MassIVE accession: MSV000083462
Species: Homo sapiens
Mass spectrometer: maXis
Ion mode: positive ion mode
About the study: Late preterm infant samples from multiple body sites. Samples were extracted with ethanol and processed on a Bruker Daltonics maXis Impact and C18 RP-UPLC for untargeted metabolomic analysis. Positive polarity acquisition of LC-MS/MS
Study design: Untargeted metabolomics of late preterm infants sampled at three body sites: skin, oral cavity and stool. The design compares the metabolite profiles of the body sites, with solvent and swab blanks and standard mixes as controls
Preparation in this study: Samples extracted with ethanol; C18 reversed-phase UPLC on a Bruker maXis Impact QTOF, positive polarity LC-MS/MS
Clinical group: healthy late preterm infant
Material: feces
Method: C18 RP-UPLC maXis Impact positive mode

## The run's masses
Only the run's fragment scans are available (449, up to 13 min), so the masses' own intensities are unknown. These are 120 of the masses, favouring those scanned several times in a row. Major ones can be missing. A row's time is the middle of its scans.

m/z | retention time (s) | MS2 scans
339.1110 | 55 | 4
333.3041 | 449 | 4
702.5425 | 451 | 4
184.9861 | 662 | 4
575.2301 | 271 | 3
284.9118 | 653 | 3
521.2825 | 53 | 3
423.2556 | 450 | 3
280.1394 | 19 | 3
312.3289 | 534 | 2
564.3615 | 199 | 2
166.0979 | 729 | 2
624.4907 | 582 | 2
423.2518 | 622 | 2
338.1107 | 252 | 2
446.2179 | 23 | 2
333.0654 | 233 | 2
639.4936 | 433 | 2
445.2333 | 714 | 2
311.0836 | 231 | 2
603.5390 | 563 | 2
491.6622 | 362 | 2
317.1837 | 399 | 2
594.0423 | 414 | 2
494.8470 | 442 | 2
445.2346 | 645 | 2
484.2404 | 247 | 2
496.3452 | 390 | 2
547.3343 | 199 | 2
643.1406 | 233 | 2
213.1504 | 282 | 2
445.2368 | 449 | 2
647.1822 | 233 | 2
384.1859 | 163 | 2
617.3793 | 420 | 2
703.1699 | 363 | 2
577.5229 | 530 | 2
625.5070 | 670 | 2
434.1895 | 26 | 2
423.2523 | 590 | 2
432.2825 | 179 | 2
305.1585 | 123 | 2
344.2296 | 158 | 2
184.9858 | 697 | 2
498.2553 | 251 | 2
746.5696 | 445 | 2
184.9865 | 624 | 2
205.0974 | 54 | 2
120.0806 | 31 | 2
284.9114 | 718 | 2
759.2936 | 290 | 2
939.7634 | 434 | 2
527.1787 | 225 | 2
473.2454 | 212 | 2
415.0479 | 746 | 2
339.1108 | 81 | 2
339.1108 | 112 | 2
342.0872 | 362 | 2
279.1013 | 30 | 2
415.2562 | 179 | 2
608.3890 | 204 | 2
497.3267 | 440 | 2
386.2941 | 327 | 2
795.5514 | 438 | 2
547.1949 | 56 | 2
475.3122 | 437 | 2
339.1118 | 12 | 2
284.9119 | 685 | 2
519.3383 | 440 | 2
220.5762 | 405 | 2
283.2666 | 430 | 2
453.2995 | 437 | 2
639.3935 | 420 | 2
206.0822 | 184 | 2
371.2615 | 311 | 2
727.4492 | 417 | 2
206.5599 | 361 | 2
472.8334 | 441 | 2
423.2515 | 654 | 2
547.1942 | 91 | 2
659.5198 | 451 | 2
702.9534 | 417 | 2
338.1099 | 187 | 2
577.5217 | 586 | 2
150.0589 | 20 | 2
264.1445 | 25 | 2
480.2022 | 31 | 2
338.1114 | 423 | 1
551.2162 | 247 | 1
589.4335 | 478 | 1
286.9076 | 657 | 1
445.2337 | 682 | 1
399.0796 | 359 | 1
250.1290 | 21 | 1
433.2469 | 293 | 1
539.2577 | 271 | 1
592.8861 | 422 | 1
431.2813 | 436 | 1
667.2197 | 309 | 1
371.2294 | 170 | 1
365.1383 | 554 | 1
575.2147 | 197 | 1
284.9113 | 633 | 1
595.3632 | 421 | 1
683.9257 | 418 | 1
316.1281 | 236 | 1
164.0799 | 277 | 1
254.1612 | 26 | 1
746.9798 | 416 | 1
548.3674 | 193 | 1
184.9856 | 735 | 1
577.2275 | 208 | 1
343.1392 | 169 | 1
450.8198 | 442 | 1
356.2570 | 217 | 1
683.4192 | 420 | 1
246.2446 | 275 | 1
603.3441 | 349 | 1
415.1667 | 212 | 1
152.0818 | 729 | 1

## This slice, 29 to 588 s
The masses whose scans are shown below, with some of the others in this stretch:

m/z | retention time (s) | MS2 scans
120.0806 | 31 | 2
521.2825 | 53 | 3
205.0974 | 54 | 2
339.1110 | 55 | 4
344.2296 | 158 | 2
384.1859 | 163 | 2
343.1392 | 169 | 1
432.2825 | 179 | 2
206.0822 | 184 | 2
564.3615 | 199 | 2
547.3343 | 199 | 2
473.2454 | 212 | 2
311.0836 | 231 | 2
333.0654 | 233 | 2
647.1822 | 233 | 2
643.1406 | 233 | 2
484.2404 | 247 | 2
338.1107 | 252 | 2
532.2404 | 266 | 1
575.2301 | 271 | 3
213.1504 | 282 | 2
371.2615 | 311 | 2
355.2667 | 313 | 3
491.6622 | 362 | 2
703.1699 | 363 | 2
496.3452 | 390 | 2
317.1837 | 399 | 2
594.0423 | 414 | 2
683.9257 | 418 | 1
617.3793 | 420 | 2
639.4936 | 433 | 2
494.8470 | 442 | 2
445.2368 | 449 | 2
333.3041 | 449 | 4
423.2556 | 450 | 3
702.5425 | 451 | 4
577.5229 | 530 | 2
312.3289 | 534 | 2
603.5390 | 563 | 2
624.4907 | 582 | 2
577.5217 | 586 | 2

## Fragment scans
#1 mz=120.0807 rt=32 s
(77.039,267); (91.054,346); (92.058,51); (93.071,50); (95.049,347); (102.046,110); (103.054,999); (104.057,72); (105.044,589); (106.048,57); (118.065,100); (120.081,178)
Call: The ion is C8H10N+. Possibly formed in the source.
Peak assignments: m/z 77.039 C6H5+ loss of C2H5N | m/z 91.054 C7H7+ loss of CH3N | m/z 93.071 C7H9+ loss of HCN | m/z 103.054 C8H7+ loss of NH3 | m/z 120.081 C8H10N+ (precursor)

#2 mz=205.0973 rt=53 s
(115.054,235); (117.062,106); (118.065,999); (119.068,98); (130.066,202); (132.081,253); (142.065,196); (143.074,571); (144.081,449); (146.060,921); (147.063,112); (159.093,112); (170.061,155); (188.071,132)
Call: Level 2: Tryptophan | C11H12N2O2 | [M+H]+ | NC(Cc1c[nH]c2ccccc12)C(=O)O No standard was run, so an isomer is possible.
Peak assignments: m/z 115.054 C9H7+ loss of C2H6N2O2 | m/z 118.065 C8H8N+ loss of C3H5NO2 | m/z 130.066 C9H8N+ indolylmethyl (quinolinium) | m/z 132.081 C9H10N+ loss of C2H3NO2 | m/z 142.065 C10H8N+ loss of CH5NO2 | m/z 144.081 C10H10N+ loss of CH3NO2 | m/z 146.060 C9H8NO+ loss of C2H5NO | m/z 159.093 C10H11N2+ tryptophan immonium | m/z 170.061 C11H8NO+ loss of H2O + NH3 | m/z 188.071 C11H10NO2+ loss of NH3

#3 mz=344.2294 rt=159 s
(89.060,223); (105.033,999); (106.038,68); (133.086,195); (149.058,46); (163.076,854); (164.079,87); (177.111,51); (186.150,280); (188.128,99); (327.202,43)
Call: The ion is C14H34NO8+.
Peak assignments: m/z 89.060 C4H9O2+ | m/z 105.033 C7H5O+ | m/z 133.086 C6H13O3+ | m/z 163.076 C10H11O2+ | m/z 177.111 C8H17O4+ | m/z 186.150 C10H20NO2+ | m/z 188.128 C9H18NO3+ | m/z 327.202 C14H31O8+ loss of NH3

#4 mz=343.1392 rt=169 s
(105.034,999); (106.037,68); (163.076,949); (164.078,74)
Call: Best ion formula, uncertain: C16H23O8+.
Peak assignments: m/z 105.034 C7H5O+ | m/z 163.076 C10H11O2+
Possible structures for C16H22O8 [M+H]+ (probability): 10% O=C(OCCCOC1OC(CO)C(O)C(O)C1O)c1ccccc1 (in silico) | 90% something else

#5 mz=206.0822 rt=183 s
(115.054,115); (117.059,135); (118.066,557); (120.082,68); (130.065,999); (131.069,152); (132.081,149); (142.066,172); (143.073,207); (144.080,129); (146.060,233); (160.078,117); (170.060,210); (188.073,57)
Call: [M+H]+, C11H11NO3, O=C(O)C(O)Cc1c[nH]c2ccccc12, Indolelactic acid [level 2].
Peak assignments: m/z 115.054 C9H7+ loss of C2H5NO3 | m/z 118.066 C8H8N+ loss of C3H4O3 | m/z 130.065 C9H8N+ indolylmethyl (quinolinium) | m/z 132.081 C9H10N+ loss of C2H2O3 | m/z 142.066 C10H8N+ loss of CH2O2 + H2O | m/z 144.080 C10H10N+ loss of CH2O3 | m/z 146.060 C9H8NO+ loss of C2H4O2 | m/z 170.060 C11H8NO+ loss of 2 H2O | m/z 188.073 C11H10NO2+ loss of H2O

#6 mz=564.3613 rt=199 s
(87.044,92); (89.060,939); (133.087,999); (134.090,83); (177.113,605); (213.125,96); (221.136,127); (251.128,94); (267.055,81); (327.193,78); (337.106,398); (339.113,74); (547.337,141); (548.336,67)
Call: Tentative: dodecaethylene glycol (C24H50O13, [M+NH4]+), OCCOCCOCCOCCOCCOCCOCCOCCOCCOCCOCCOCCO, or a close isomer.
Peak assignments: m/z 87.044 C4H7O2+ | m/z 89.060 C4H9O2+ | m/z 133.087 C6H13O3+ | m/z 177.113 C8H17O4+ | m/z 221.136 C17H17+ | m/z 547.337 C24H51O13+ loss of NH3

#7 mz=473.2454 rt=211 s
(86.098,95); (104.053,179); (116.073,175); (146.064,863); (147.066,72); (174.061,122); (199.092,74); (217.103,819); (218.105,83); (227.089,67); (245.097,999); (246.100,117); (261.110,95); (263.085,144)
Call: Likely formula C21H36N4O6S ([M+H]+, ion C21H37N4O6S+).
Peak assignments: m/z 86.098 C5H12N+ | m/z 104.053 C4H10NS+ | m/z 116.073 C5H10NO2+ | m/z 146.064 C6H12NOS+ | m/z 174.061 C7H12NO2S+ | m/z 227.089 C15H15S+ | m/z 263.085 C8H15N4O4S+
Possible structures for C21H36N4O6S [M+H]+ (probability): 9% CCC(C)C(NC(=O)C(C)NC(=O)C(CCSC)NC(C)=O)C(=O)N1CCCC1C(=O)O (in silico) | 5% CSCCC(NC(C)=O)C(=O)NC(C)C(=O)NC(CC(C)C)C(=O)N1CCCC1C(=O)O (in silico) | 86% something else

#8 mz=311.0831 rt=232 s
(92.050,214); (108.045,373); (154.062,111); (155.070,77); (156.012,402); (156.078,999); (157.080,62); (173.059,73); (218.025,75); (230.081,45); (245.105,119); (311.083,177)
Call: Likely Sulfadimethoxine, COc1cc(NS(=O)(=O)c2ccc(N)cc2)nc(OC)n1 (C12H14N4O4S, [M+H]+).
Peak assignments: m/z 92.050 C6H6N+ | m/z 108.045 C6H6NO+ | m/z 154.062 C6H8N3O2+ | m/z 156.012 C6H6NO2S+ | m/z 156.078 C6H10N3O2+ | m/z 218.025 C6H8N3O4S+ loss of C6H7N | m/z 245.105 C12H13N4O2+ loss of H2O2S | m/z 311.083 C12H15N4O4S+ (precursor)
Possible structures for C12H14N4O4S [M+H]+ (probability): 79% Sulfadimethoxine, COc1cc(NS(=O)(=O)c2ccc(N)cc2)nc(OC)n1 | 9% sulphamoprine, COc1cc(OC)nc(NS(=O)(=O)c2ccc(N)cc2)n1 | 5% Sulfadoxine, COc1ncnc(NS(=O)(=O)c2ccc(N)cc2)c1OC | 7% something else

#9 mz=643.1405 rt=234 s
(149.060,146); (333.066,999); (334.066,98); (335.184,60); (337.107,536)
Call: Elutes with scan 8, and the two masses fit one molecule, C12H14N4O4S, as [M+H]+ there and [2M+Na]+ here. The ion is then C24H28N8NaO8S2+.

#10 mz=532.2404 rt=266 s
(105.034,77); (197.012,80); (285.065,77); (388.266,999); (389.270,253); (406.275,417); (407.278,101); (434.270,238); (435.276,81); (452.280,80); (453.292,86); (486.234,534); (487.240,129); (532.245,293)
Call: Likely formula C28H37NO7S ([M+H]+, ion C28H38NO7S+).
Peak assignments: m/z 105.034 C7H5O+ | m/z 197.012 C5H9O6S+ | m/z 406.275 C27H36NO2+ | m/z 434.270 C28H36NO3+ loss of H2O4S | m/z 452.280 C28H38NO4+ loss of SO3 | m/z 486.234 C27H36NO5S+ loss of CH2O2
Possible structures for C28H37NO7S [M+H]+ (probability): 13% CC(C)(OS(=O)(=O)O)C1CCC2(C(=O)O)C(CCC3(C)C2CCC2Cc4c([nH]c5ccccc45)C23C)O1 (in silico) | 87% something else

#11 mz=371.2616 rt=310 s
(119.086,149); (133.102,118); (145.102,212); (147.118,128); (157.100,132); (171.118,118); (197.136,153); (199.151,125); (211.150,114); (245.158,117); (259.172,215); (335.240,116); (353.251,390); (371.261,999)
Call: The ion is C24H35O3+. Possibly formed in the source.
Peak assignments: m/z 119.086 C9H11+ | m/z 133.102 C10H13+ | m/z 145.102 C11H13+ | m/z 147.118 C11H15+ | m/z 171.118 C13H15+ | m/z 211.150 C16H19+ | m/z 259.172 C17H23O2+ | m/z 335.240 C24H31O+ loss of 2 H2O | m/z 353.251 C24H33O2+ loss of H2O | m/z 371.261 C24H35O3+ (precursor)

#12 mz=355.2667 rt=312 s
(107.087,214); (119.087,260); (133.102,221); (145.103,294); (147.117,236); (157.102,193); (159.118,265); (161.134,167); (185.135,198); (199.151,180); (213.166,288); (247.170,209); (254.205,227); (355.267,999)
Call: The ion is C24H35O2+. Possibly formed in the source.
Peak assignments: m/z 107.087 C8H11+ | m/z 119.087 C9H11+ | m/z 133.102 C10H13+ | m/z 145.103 C11H13+ | m/z 147.117 C11H15+ | m/z 157.102 C12H13+ | m/z 159.118 C12H15+ | m/z 161.134 C12H17+ | m/z 185.135 C14H17+ | m/z 199.151 C15H19+ | m/z 213.166 C16H21+ | m/z 247.170 C16H23O2+ | m/z 355.267 C24H35O2+ (precursor)

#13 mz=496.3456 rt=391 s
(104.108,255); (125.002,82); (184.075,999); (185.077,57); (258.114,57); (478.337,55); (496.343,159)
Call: The ion is C24H51NO7P+.
Peak assignments: m/z 104.108 C5H14NO+ | m/z 125.002 C2H6O4P+ | m/z 496.343 C24H51NO7P+ (precursor)

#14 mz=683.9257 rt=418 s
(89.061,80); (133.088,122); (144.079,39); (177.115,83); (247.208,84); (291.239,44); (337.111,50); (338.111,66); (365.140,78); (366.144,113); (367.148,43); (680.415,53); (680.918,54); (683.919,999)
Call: Small ions: 89.061 C4H9O2+.

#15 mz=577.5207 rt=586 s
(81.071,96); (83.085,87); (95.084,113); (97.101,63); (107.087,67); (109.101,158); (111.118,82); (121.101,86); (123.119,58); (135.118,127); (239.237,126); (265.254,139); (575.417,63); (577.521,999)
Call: The ion is C37H69O4+.
Peak assignments: m/z 81.071 C6H9+ | m/z 83.085 C6H11+ | m/z 95.084 C7H11+ | m/z 97.101 C7H13+ | m/z 107.087 C8H11+ | m/z 109.101 C8H13+ | m/z 111.118 C8H15+ | m/z 121.101 C9H13+ | m/z 123.119 C9H15+ | m/z 135.118 C10H15+ | m/z 239.237 C16H31O+ | m/z 265.254 C18H33O+ | m/z 577.521 C37H69O4+ (precursor)

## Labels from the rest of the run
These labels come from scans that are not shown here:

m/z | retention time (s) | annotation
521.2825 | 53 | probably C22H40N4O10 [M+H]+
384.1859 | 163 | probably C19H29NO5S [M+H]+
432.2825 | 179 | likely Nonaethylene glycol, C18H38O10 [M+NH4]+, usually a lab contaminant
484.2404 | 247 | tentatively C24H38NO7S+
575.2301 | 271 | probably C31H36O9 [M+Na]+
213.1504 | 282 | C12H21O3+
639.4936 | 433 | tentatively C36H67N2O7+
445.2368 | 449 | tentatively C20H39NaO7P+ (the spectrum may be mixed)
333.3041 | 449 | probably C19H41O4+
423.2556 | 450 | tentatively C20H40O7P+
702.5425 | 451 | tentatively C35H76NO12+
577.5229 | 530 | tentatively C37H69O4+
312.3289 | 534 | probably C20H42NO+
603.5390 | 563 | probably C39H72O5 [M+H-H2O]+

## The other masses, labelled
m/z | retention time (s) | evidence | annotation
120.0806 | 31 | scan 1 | C8H10N+
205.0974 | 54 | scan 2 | putatively Tryptophan, C11H12N2O2 [M+H]+
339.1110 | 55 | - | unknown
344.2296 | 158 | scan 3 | C14H34NO8+
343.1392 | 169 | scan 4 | tentatively C16H23O8+
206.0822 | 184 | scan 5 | putatively Indolelactic acid, C11H11NO3 [M+H]+
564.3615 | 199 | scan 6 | tentatively dodecaethylene glycol or an isomer, C24H50O13 [M+NH4]+, usually a lab contaminant
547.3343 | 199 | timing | probably [M+H]+ of the molecule that gives 564.3615 (tentatively dodecaethylene glycol or an isomer), usually a lab contaminant
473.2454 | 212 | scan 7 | probably C21H36N4O6S [M+H]+
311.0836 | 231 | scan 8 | likely Sulfadimethoxine, C12H14N4O4S [M+H]+, often an added standard
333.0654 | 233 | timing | probably [M+Na]+ of the molecule that gives 311.0836 (likely Sulfadimethoxine), often an added standard
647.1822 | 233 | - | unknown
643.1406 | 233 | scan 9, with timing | probably [2M+Na]+ of the molecule that gives 311.0836 (likely Sulfadimethoxine), often an added standard
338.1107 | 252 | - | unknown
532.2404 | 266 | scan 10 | probably C28H37NO7S [M+H]+
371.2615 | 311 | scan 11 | C24H35O3+
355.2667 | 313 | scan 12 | C24H35O2+
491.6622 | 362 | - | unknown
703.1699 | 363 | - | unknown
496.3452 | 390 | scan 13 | C24H51NO7P+
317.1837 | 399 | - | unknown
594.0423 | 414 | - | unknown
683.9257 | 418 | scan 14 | unknown
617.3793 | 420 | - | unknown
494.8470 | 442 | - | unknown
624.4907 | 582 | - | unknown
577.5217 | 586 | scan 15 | C37H69O4+

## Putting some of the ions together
- At 199 s, 2 masses probably come from one molecule, tentatively dodecaethylene glycol or an isomer (C24H50O13), usually a lab contaminant: 564.3615 [M+NH4]+ and 547.3343 [M+H]+.
- At 231 s, 3 masses probably come from one molecule, likely Sulfadimethoxine (C12H14N4O4S), often an added standard: 311.0836 [M+H]+, 333.0654 [M+Na]+ and 643.1406 [2M+Na]+.